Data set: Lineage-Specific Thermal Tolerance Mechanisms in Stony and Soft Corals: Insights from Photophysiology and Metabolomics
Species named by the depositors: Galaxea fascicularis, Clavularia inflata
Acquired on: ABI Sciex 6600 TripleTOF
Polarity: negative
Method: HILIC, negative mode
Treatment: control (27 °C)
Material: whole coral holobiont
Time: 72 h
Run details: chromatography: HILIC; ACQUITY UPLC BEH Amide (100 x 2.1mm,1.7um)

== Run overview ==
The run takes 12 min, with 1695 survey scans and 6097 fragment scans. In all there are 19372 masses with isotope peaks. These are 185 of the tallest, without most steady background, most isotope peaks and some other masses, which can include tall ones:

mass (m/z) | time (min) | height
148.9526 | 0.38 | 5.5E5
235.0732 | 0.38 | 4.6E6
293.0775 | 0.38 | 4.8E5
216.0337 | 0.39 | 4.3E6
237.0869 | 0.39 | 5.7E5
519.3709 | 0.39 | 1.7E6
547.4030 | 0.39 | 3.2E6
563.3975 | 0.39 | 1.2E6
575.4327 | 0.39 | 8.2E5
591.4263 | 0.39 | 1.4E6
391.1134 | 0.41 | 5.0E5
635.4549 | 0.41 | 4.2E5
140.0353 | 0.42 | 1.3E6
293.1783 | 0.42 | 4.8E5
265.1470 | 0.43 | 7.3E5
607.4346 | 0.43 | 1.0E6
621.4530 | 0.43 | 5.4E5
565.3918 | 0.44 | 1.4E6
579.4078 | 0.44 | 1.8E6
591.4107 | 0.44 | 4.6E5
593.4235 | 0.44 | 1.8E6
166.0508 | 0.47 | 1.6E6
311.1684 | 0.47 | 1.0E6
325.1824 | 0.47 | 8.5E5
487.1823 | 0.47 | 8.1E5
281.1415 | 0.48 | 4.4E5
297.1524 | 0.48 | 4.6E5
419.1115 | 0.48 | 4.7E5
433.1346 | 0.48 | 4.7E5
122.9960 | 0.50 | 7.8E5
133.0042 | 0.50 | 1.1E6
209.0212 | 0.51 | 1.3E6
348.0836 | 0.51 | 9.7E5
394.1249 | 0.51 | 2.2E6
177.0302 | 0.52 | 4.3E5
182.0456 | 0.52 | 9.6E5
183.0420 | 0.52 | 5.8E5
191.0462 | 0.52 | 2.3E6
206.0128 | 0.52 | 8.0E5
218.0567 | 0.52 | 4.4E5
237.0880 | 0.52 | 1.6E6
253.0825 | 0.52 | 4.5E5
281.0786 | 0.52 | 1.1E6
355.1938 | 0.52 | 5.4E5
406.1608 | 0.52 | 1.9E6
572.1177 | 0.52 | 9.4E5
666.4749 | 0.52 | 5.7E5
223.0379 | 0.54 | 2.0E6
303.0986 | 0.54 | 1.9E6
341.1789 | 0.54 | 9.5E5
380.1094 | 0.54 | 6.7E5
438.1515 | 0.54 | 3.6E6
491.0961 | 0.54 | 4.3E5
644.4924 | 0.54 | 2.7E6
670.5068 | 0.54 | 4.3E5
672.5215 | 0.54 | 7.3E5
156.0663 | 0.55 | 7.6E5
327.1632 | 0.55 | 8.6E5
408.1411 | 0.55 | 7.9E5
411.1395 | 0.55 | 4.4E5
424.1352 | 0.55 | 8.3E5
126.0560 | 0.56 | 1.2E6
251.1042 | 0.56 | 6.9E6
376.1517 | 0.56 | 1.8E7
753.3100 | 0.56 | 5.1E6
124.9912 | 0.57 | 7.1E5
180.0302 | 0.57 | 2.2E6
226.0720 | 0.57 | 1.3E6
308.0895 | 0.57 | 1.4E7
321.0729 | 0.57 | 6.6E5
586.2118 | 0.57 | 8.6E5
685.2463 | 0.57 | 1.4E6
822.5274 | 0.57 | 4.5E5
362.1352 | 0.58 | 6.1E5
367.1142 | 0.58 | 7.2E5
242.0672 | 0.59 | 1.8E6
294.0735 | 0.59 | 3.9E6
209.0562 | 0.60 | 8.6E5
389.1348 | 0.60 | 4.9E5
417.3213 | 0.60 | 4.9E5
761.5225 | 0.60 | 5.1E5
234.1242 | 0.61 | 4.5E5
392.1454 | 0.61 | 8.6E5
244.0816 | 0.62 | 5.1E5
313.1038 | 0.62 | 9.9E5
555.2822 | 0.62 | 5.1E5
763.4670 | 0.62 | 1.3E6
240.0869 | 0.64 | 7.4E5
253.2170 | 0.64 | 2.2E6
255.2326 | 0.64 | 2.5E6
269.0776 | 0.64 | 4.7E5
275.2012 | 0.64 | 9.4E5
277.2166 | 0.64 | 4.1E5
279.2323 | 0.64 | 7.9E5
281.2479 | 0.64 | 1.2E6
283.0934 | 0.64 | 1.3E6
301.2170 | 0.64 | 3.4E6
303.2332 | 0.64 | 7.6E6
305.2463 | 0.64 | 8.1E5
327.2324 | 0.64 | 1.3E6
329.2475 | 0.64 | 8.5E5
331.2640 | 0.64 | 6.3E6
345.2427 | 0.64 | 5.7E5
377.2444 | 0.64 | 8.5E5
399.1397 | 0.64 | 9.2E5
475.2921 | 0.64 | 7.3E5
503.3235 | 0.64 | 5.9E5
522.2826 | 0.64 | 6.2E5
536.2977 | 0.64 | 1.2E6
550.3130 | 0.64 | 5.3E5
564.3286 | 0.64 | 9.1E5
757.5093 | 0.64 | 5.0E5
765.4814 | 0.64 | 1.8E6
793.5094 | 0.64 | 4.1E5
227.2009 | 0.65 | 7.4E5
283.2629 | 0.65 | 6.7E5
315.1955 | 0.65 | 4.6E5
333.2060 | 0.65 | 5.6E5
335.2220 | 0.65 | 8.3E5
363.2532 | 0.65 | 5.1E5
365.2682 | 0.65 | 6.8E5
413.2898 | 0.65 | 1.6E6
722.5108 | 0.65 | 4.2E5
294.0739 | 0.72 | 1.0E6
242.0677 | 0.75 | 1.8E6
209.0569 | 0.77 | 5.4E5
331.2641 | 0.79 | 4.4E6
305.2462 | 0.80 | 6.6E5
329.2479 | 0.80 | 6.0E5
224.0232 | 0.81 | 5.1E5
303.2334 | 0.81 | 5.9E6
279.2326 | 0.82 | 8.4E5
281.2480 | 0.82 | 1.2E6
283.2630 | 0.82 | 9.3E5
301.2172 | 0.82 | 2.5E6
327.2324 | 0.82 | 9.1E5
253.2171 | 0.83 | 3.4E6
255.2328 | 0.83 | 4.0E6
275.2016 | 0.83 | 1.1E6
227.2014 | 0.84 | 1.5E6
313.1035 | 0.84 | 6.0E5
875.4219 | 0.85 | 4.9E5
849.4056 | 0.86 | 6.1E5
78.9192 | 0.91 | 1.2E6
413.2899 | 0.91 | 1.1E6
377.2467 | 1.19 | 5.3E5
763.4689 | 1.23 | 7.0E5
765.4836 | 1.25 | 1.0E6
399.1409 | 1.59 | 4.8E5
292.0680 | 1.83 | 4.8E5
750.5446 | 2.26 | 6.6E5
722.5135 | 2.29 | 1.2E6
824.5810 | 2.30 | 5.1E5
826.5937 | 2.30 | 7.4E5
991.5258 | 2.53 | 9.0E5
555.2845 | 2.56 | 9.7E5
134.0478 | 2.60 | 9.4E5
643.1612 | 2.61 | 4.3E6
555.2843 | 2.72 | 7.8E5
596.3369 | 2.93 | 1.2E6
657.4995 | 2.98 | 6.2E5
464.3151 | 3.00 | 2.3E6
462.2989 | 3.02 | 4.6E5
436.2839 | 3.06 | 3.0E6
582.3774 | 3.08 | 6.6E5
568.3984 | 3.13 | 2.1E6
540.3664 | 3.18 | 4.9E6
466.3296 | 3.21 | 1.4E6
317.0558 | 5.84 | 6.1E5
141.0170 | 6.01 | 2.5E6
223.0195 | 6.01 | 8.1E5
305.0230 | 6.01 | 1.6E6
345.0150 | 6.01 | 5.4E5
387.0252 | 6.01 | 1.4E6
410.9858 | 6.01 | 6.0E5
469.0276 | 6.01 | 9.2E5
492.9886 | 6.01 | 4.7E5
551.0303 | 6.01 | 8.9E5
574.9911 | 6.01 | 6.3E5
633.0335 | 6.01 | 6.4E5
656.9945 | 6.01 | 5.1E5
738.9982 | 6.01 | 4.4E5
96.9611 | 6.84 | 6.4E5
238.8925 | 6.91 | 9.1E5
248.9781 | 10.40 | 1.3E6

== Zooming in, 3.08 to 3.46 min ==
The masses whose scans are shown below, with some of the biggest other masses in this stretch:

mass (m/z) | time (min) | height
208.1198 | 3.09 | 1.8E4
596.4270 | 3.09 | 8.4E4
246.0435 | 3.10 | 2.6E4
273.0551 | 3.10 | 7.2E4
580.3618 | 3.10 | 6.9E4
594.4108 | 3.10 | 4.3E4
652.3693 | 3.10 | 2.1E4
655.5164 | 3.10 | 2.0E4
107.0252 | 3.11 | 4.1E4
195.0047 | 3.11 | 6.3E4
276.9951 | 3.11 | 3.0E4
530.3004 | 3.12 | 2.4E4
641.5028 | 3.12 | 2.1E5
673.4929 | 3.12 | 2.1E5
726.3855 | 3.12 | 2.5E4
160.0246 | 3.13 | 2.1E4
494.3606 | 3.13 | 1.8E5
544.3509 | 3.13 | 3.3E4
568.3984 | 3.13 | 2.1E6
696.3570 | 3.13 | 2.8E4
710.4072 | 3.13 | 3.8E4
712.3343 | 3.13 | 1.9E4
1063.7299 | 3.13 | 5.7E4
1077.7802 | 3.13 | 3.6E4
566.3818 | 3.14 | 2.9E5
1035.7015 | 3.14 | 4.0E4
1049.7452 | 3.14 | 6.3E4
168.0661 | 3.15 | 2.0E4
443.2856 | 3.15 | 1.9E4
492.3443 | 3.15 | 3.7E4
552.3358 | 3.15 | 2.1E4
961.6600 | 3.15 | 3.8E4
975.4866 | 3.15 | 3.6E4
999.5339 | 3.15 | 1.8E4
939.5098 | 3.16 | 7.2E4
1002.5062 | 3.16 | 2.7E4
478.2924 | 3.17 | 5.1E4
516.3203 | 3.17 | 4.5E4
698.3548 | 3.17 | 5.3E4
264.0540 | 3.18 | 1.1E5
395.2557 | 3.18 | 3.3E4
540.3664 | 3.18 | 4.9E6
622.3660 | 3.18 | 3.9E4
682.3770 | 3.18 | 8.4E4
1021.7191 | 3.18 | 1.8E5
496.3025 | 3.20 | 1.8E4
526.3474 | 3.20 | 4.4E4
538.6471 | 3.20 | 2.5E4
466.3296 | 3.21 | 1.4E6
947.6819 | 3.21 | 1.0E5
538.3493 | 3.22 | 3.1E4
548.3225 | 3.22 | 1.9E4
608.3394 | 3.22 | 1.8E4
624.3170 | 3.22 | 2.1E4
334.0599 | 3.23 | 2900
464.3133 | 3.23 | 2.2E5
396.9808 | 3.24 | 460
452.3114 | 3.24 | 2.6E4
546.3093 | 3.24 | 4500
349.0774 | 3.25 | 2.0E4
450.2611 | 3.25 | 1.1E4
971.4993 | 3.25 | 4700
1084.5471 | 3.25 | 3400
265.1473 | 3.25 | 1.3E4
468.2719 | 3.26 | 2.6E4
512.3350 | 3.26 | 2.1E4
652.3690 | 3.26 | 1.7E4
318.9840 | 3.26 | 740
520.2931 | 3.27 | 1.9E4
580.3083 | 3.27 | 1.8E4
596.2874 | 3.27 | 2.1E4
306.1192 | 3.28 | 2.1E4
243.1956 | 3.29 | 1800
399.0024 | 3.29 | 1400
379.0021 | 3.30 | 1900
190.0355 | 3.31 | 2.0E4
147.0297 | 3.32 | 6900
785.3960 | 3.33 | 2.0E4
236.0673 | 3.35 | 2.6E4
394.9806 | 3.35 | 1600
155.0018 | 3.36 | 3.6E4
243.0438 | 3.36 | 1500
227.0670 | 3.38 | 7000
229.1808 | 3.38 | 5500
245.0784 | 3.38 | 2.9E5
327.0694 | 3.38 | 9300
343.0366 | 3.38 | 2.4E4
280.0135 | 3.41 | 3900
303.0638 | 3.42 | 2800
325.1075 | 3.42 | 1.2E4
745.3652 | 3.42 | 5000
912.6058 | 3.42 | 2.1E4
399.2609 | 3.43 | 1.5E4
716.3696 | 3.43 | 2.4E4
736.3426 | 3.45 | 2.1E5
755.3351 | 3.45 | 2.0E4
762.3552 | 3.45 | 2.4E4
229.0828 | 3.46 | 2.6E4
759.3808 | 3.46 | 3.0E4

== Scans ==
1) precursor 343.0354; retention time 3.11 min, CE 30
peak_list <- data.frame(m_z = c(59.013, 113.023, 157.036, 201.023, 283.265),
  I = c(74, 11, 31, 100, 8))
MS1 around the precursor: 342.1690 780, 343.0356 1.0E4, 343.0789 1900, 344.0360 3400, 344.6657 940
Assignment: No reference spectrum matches. No confident formula. Small ions: 59.013 C2H3O2-.

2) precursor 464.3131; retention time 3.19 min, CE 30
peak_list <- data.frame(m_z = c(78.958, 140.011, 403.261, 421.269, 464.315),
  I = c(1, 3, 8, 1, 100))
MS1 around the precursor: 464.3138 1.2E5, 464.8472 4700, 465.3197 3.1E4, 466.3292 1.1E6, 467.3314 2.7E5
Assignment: Likely the lipid LPE O-18:1 (C23H48NO6P, [M-H]-).
Fragment ions:
78.958 = O3P-
140.011 = C2H7NO4P-
403.261 = C21H40O5P- (loss of C2H7NO)
421.269 = C21H42O6P- (loss of C2H5N)
464.315 = precursor

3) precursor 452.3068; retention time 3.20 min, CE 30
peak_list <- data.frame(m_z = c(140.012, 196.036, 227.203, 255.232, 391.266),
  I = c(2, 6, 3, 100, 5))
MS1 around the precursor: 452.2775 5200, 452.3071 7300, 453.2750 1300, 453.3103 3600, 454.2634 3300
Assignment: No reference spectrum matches. No confident formula.

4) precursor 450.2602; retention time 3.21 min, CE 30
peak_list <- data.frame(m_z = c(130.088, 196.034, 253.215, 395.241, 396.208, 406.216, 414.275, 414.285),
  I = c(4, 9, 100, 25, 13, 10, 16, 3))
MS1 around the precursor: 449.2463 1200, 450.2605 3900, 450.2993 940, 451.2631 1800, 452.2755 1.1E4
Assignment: Likely formula C21H42NO7P ([M-H]-, ion C21H41NO7P-).
Fragment ions:
253.215 = C16H29O2-

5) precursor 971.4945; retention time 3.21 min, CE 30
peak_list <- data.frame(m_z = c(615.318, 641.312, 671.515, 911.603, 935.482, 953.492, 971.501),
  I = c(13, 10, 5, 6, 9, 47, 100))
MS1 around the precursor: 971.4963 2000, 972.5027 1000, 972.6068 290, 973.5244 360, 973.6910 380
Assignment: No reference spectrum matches. No confident formula. Mass differences fit H2O to 953.492, 2 H2O to 935.482.

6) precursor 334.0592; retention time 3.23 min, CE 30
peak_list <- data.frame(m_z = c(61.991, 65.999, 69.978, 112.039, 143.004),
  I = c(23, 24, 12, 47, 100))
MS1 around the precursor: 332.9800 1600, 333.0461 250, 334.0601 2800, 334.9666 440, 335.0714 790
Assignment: Ion formula probably C12H16NO8S-. This ion alone may not settle the call.
Fragment ions:
65.999 = C3NO-
112.039 = C5H6NO2-

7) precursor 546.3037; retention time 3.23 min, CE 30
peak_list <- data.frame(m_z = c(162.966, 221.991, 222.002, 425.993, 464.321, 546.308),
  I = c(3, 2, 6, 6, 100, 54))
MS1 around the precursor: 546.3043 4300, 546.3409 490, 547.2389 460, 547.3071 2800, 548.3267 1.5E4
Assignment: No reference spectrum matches. No confident formula.

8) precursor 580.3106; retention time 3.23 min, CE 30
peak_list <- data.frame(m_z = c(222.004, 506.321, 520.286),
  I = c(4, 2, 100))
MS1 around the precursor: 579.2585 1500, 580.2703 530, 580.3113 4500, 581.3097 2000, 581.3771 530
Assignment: Ion formula probably C26H53ClNNaO7P-. This ion alone may not settle the call. Much of the strong signal is not assigned to this ion.

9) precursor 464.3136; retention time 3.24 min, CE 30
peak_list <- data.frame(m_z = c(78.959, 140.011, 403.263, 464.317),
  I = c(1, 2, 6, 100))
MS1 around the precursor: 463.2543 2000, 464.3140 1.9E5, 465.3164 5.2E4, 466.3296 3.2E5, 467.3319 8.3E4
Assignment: Likely the lipid LPE O-18:1 (C23H48NO6P, [M-H]-).
Fragment ions:
78.959 = O3P-
140.011 = C2H7NO4P-
403.263 = C21H40O5P- (loss of C2H7NO)
464.317 = precursor

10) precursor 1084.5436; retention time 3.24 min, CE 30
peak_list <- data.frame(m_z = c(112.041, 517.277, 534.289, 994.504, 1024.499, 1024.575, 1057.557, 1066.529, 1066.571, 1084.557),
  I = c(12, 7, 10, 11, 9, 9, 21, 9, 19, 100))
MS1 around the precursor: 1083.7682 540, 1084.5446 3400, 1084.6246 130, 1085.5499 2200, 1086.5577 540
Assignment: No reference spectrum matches. No confident formula. Mass differences fit H2O to 1066.529. Small ions: 112.041 C5H6NO2-.

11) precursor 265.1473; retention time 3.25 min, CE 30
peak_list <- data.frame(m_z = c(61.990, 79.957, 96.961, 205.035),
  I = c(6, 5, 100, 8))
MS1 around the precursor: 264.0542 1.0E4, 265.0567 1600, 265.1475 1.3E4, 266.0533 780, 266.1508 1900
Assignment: [M-H]- of C12H26O4S; probably Dodecyl sulfate, CCCCCCCCCCCCOS(=O)(=O)O or a near isomer. Likely class: Organic sulfuric acids and derivatives. This scan alone may not settle the call.
Fragment ions:
96.961 = HO4S-

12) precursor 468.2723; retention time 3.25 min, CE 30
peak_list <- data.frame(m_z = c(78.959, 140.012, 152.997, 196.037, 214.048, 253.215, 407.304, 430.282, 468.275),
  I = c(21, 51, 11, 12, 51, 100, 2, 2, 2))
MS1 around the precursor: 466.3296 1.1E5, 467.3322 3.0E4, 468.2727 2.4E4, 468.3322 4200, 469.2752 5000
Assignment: Ion formula probably C21H43NO8P-. This ion alone may not settle the call.
Fragment ions:
78.959 = O3P-
140.012 = C2H7NO4P-
152.997 = C3H6O5P-
196.037 = C5H11NO5P-
214.048 = C5H13NO6P-
253.215 = C16H29O2-
468.275 = precursor

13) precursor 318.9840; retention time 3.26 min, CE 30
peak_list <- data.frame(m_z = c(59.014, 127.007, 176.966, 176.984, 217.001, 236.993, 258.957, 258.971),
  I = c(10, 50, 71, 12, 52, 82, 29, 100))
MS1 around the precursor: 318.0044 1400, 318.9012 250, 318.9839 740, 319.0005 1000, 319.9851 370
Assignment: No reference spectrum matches. No confident formula. Small ions: 59.014 C2H3O2-. The spectrum may be mixed.

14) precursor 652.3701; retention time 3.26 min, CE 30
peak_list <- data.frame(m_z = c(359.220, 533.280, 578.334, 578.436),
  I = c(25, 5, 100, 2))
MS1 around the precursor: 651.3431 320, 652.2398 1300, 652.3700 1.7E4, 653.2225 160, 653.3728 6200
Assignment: Ion formula probably C34H54NO11-.
Fragment ions:
359.220 = C22H31O4-
533.280 = C29H41O9-
578.334 = C31H48NO9- (loss of C3H6O2)

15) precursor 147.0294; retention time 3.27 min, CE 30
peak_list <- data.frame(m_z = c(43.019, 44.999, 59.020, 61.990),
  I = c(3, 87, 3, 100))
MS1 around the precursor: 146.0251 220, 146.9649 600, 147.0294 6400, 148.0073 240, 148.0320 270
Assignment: Ion formula probably C5H7O5-. Much of the strong signal is not assigned to this ion.

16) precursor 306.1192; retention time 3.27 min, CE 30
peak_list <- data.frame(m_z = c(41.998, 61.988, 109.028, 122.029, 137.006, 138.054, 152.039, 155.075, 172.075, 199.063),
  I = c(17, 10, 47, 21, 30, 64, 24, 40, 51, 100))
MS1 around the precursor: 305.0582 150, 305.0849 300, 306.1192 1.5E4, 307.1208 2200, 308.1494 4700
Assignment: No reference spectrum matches. Formula candidates: C16H20NO3S-, score 0.22.

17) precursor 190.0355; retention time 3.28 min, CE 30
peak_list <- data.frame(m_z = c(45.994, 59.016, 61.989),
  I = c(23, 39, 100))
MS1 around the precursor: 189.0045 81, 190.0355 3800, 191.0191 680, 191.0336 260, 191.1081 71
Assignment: The ion is C6H8NO6-.

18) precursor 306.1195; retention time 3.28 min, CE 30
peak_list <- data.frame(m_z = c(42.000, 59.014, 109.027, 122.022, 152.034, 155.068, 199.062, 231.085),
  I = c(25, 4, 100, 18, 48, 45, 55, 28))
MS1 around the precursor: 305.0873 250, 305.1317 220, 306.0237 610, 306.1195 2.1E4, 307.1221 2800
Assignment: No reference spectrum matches. Formula candidates: C11H21N3O5P-, score 0.16.

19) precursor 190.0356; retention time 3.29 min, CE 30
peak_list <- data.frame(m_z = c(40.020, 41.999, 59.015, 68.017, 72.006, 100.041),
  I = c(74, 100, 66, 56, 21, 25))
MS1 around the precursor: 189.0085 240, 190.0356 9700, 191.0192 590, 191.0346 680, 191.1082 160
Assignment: Likely formula C6H9NO6 ([M-H]-, ion C6H8NO6-).
Chance of each structure for C6H9NO6 [M-H]-:
3-hydroxy-2-[(2-methoxy-2-oxoacetyl)amino]propanoic acid, COC(=O)C(=O)NC(CO)C(=O)O 12%
Nitrilotriacetic acid, O=C(O)CN(CC(=O)O)CC(=O)O 3%
not listed 85%
Fragment ions:
40.020 = C2H2N-
41.999 = CNO-
59.015 = C2H3O2-
100.041 = C4H6NO2- (loss of C2H2O4)

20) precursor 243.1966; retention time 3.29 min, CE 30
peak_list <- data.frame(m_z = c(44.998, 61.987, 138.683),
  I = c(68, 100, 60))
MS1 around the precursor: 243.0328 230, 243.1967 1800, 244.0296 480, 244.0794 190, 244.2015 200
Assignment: The ion is C14H27O3-. This scan alone may not settle the call. Much of the strong signal is not assigned to this ion.

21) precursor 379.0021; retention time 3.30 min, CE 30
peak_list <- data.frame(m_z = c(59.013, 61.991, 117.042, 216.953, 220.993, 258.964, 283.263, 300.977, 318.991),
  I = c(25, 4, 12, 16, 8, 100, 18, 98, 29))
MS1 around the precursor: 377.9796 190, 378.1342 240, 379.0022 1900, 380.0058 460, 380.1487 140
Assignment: Reads as inorganic or metal-containing ion.

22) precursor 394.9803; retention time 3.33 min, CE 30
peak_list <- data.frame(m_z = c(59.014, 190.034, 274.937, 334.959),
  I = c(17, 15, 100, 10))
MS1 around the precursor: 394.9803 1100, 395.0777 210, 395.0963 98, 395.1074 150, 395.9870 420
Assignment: Reads as inorganic or metal-containing ion.

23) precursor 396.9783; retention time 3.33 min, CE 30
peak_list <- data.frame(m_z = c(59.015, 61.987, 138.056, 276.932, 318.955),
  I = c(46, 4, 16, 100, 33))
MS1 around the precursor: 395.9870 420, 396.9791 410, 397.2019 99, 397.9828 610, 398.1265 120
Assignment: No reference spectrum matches. No confident formula. Small ions: 59.015 C2H3O2-.

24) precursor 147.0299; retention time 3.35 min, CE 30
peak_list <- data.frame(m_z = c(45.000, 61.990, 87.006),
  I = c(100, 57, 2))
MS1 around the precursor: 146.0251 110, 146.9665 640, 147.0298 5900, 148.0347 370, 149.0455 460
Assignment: The ion is C5H7O5-. This scan alone may not settle the call. Much of the strong signal is not assigned to this ion.

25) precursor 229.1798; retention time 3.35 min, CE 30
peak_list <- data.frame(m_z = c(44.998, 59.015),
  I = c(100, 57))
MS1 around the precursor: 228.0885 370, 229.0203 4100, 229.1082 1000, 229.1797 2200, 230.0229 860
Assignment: Ion formula probably C13H25O3-. This scan alone may not settle the call. The spectrum may be mixed.
Chance of each structure for C13H26O3 [M-H]-:
3-Hydroxytridecanoic acid, CCCCCCCCCCC(O)CC(=O)O 10%
not listed 90%
Fragment ions:
44.998 = CHO2-
59.015 = C2H3O2-

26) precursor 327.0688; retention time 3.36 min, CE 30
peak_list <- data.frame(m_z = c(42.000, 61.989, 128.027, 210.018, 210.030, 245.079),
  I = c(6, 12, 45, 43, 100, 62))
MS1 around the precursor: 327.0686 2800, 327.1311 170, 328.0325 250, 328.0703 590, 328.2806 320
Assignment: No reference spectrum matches. Formula candidates: C14H14F2N2O3P-, score 0.48.

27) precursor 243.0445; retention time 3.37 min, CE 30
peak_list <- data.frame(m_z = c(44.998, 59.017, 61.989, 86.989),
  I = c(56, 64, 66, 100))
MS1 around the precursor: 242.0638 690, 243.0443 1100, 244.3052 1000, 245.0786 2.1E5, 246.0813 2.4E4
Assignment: The ion is C9H11N2O4S-. This scan alone may not settle the call. Much of the strong signal is not assigned to this ion.

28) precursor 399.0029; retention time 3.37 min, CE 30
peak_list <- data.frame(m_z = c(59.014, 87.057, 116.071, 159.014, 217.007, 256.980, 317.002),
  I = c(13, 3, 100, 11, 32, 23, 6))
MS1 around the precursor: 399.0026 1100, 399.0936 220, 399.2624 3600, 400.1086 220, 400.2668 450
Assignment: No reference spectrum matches. No confident formula. Small ions: 116.071 C5H10NO2-, 59.014 C2H3O2-. The spectrum may be mixed.

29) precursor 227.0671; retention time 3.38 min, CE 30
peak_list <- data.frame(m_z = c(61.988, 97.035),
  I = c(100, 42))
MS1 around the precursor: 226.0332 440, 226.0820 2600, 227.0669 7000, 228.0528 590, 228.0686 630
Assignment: The ion is C9H11N2O5-. This ion alone may not settle the call.

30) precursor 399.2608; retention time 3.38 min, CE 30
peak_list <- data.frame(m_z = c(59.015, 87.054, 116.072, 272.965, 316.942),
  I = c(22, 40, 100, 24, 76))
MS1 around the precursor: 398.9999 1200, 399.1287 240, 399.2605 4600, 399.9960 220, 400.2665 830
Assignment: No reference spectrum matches. No confident formula. Small ions: 116.072 C5H10NO2-, 59.015 C2H3O2-.

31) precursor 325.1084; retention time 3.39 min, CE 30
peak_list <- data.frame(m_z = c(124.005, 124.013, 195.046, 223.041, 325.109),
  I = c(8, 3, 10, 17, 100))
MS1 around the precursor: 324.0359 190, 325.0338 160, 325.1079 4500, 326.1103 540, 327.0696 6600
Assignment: Likely CC(C)(CO)C(O)C(=O)NCCC(=O)NCCS(=O)(=O)O (C11H22N2O7S, [M-H]-).
Chance of each structure for C11H22N2O7S [M-H]-:
CC(C)(CO)C(O)C(=O)NCCC(=O)NCCS(=O)(=O)O 78%
not listed 22%
Fragment ions:
195.046 = C5H11N2O4S- (piece *NCCC(=O)NCCS(=O)(=O)O)
223.041 = C6H11N2O5S- (piece *C(=O)NCCC(=O)NCCS(=O)(=O)O)
325.109 = precursor

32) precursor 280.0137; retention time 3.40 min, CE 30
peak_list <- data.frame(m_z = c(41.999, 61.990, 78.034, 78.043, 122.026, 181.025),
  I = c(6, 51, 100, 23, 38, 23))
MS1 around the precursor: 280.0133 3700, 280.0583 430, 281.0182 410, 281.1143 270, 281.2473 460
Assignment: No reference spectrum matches. No confident formula.

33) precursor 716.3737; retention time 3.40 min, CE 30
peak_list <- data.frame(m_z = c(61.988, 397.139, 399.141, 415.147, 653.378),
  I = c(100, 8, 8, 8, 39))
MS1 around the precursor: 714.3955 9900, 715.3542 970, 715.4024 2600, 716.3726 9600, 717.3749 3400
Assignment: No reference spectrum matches. Formula candidates: C31H58NO17-, score 0.26.

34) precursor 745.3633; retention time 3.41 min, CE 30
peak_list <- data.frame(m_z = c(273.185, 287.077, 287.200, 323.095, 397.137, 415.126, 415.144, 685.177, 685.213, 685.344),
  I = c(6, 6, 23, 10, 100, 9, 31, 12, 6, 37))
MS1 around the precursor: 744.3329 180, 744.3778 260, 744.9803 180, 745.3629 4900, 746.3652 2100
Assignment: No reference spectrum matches. Formula candidates: C36H57O16-, score 0.46. Mass differences fit C2H4O2 to 685.344.

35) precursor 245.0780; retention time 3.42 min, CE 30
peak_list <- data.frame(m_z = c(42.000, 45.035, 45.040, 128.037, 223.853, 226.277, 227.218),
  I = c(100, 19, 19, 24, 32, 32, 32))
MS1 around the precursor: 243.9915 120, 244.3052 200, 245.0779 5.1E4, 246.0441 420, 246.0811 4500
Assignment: Likely formula C9H14N2O6 ([M-H]-, ion C9H13N2O6-). Likely class: Carboxylic acids and derivatives. This scan alone may not settle the call.
Chance of each structure for C9H14N2O6 [M-H]-:
CCOC(=O)C(=O)NC(CCC(N)=O)C(=O)O (in silico) 15%
not listed 85%
Fragment ions:
42.000 = CNO-
45.035 = C2H5O-
128.037 = C5H6NO3-

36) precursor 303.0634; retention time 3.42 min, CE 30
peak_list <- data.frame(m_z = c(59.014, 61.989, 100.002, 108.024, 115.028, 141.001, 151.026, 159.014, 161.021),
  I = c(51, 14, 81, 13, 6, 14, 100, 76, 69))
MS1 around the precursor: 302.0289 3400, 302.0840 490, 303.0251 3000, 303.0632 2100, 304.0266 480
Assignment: Ion formula probably C11H15N2O6S-. This ion alone may not settle the call. The spectrum may be mixed.
Fragment ions:
59.014 = C2H3O2-
100.002 = C3H2NO3-
141.001 = C6H5O2S-
151.026 = C4H7O6-
161.021 = C4H5N2O5-

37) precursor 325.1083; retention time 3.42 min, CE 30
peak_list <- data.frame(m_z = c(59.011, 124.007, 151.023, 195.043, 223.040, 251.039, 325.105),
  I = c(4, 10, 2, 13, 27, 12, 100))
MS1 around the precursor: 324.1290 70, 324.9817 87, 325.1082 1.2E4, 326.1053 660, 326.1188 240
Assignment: Likely CC(C)(CO)C(O)C(=O)NCCC(=O)NCCS(=O)(=O)O (C11H22N2O7S, [M-H]-).
Chance of each structure for C11H22N2O7S [M-H]-:
CC(C)(CO)C(O)C(=O)NCCC(=O)NCCS(=O)(=O)O 76%
not listed 24%
Fragment ions:
124.007 = C2H6NO3S- taurine
151.023 = C8H7OS-
223.040 = C6H11N2O5S- (piece *C(=O)NCCC(=O)NCCS(=O)(=O)O)
325.105 = precursor

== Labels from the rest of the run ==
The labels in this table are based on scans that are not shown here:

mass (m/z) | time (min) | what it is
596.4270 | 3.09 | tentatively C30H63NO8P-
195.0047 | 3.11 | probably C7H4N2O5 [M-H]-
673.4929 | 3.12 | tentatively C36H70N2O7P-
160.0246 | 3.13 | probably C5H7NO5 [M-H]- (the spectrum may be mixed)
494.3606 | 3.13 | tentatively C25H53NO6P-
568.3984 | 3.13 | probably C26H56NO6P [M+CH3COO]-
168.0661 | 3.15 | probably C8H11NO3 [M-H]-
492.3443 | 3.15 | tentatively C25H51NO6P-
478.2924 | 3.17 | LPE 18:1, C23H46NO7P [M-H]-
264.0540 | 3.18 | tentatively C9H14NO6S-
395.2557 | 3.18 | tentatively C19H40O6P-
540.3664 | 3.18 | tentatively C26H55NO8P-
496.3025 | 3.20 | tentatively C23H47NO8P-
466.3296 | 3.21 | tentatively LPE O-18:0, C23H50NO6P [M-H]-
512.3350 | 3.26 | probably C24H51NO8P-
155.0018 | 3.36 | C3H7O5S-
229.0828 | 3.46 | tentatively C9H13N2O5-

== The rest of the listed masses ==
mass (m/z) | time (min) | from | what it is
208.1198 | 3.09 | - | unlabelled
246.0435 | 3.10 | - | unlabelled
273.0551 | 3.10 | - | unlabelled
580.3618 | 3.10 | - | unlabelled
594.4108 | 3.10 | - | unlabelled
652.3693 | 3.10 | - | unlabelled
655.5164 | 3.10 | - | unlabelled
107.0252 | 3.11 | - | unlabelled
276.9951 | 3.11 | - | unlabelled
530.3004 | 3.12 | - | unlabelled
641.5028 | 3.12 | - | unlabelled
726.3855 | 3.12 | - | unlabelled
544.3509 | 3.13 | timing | probably [M+Cl]- of the molecule that gives 568.3984 (C26H56NO6P)
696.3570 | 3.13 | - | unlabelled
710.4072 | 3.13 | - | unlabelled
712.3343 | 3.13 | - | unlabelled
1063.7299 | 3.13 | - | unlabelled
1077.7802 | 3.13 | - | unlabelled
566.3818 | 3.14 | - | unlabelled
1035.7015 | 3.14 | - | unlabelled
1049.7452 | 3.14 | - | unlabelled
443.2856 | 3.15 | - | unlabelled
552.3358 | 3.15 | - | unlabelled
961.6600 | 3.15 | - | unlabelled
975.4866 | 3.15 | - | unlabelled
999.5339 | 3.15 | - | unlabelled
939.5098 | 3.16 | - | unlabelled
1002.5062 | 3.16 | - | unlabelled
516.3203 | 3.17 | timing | probably [M+Cl]- of the molecule that gives 540.3664 (tentatively C24H52NO6P)
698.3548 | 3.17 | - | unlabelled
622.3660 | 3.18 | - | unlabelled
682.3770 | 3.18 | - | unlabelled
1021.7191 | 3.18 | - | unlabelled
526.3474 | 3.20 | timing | probably [M+CH3COO]- of the molecule that gives 466.3296 (tentatively LPE O-18:0)
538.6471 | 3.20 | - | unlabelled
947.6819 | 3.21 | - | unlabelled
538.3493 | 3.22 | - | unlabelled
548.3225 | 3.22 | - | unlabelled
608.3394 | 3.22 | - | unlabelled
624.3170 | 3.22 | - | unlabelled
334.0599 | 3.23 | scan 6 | tentatively C12H16NO8S-
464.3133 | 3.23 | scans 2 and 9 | likely LPE O-18:1, C23H48NO6P [M-H]-
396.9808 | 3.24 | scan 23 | unlabelled
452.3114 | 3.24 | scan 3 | unlabelled
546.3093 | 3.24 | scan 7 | unlabelled
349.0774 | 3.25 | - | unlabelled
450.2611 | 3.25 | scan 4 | probably C21H42NO7P [M-H]-
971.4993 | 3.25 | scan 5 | unlabelled
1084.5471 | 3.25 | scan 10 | unlabelled
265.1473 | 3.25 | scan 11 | likely Dodecyl sulfate or an isomer, C12H26O4S [M-H]-, usually a lab contaminant
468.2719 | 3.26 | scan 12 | tentatively C21H43NO8P-
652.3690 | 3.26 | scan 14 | tentatively C34H54NO11-
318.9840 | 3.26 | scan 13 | unlabelled
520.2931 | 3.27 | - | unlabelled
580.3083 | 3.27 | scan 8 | tentatively C26H53ClNNaO7P- (the spectrum may be mixed)
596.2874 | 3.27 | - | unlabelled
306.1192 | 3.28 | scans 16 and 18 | unlabelled
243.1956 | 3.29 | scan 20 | probably C14H27O3- (the spectrum may be mixed)
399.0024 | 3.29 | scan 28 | unlabelled
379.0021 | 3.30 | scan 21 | probably an inorganic or metal-containing ion
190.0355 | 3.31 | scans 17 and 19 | probably C6H9NO6 [M-H]-
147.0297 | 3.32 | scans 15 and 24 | tentatively C5H7O5- (the spectrum may be mixed)
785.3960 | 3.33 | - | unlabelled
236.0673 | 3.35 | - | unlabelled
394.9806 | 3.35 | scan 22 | probably an inorganic or metal-containing ion
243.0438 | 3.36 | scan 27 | probably C9H11N2O4S- (the spectrum may be mixed)
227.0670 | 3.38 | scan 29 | probably C9H11N2O5-
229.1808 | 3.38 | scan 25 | tentatively C13H25O3- (the spectrum may be mixed)
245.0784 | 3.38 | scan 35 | probably C9H14N2O6 [M-H]-
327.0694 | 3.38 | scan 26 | unlabelled
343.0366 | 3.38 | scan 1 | unlabelled
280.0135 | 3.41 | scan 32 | unlabelled
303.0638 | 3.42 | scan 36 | tentatively C11H15N2O6S- (the spectrum may be mixed)
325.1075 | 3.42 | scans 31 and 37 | likely CC(C)(CO)C(O)C(=O)NCCC(=O)NCCS(=O)(=O)O, C11H22N2O7S [M-H]-
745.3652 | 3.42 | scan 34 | unlabelled
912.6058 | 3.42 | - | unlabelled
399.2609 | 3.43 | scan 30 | unlabelled
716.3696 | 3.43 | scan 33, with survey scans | probably an isotope peak of 714.3791
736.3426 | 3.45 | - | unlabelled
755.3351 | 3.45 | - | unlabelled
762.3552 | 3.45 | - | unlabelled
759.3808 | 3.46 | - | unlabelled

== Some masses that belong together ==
- At 3.13 min, 2 masses probably come from one molecule, C26H56NO6P: 568.3984 [M+CH3COO]- and 544.3509 [M+Cl]-.
- At 3.18 min, 2 masses probably come from one molecule, C24H52NO6P: 540.3664 [M+CH3COO]- and 516.3203 [M+Cl]-.
- At 3.21 min, 2 masses probably come from one molecule, tentatively LPE O-18:0 (C23H50NO6P): 466.3296 [M-H]- and 526.3474 [M+CH3COO]-.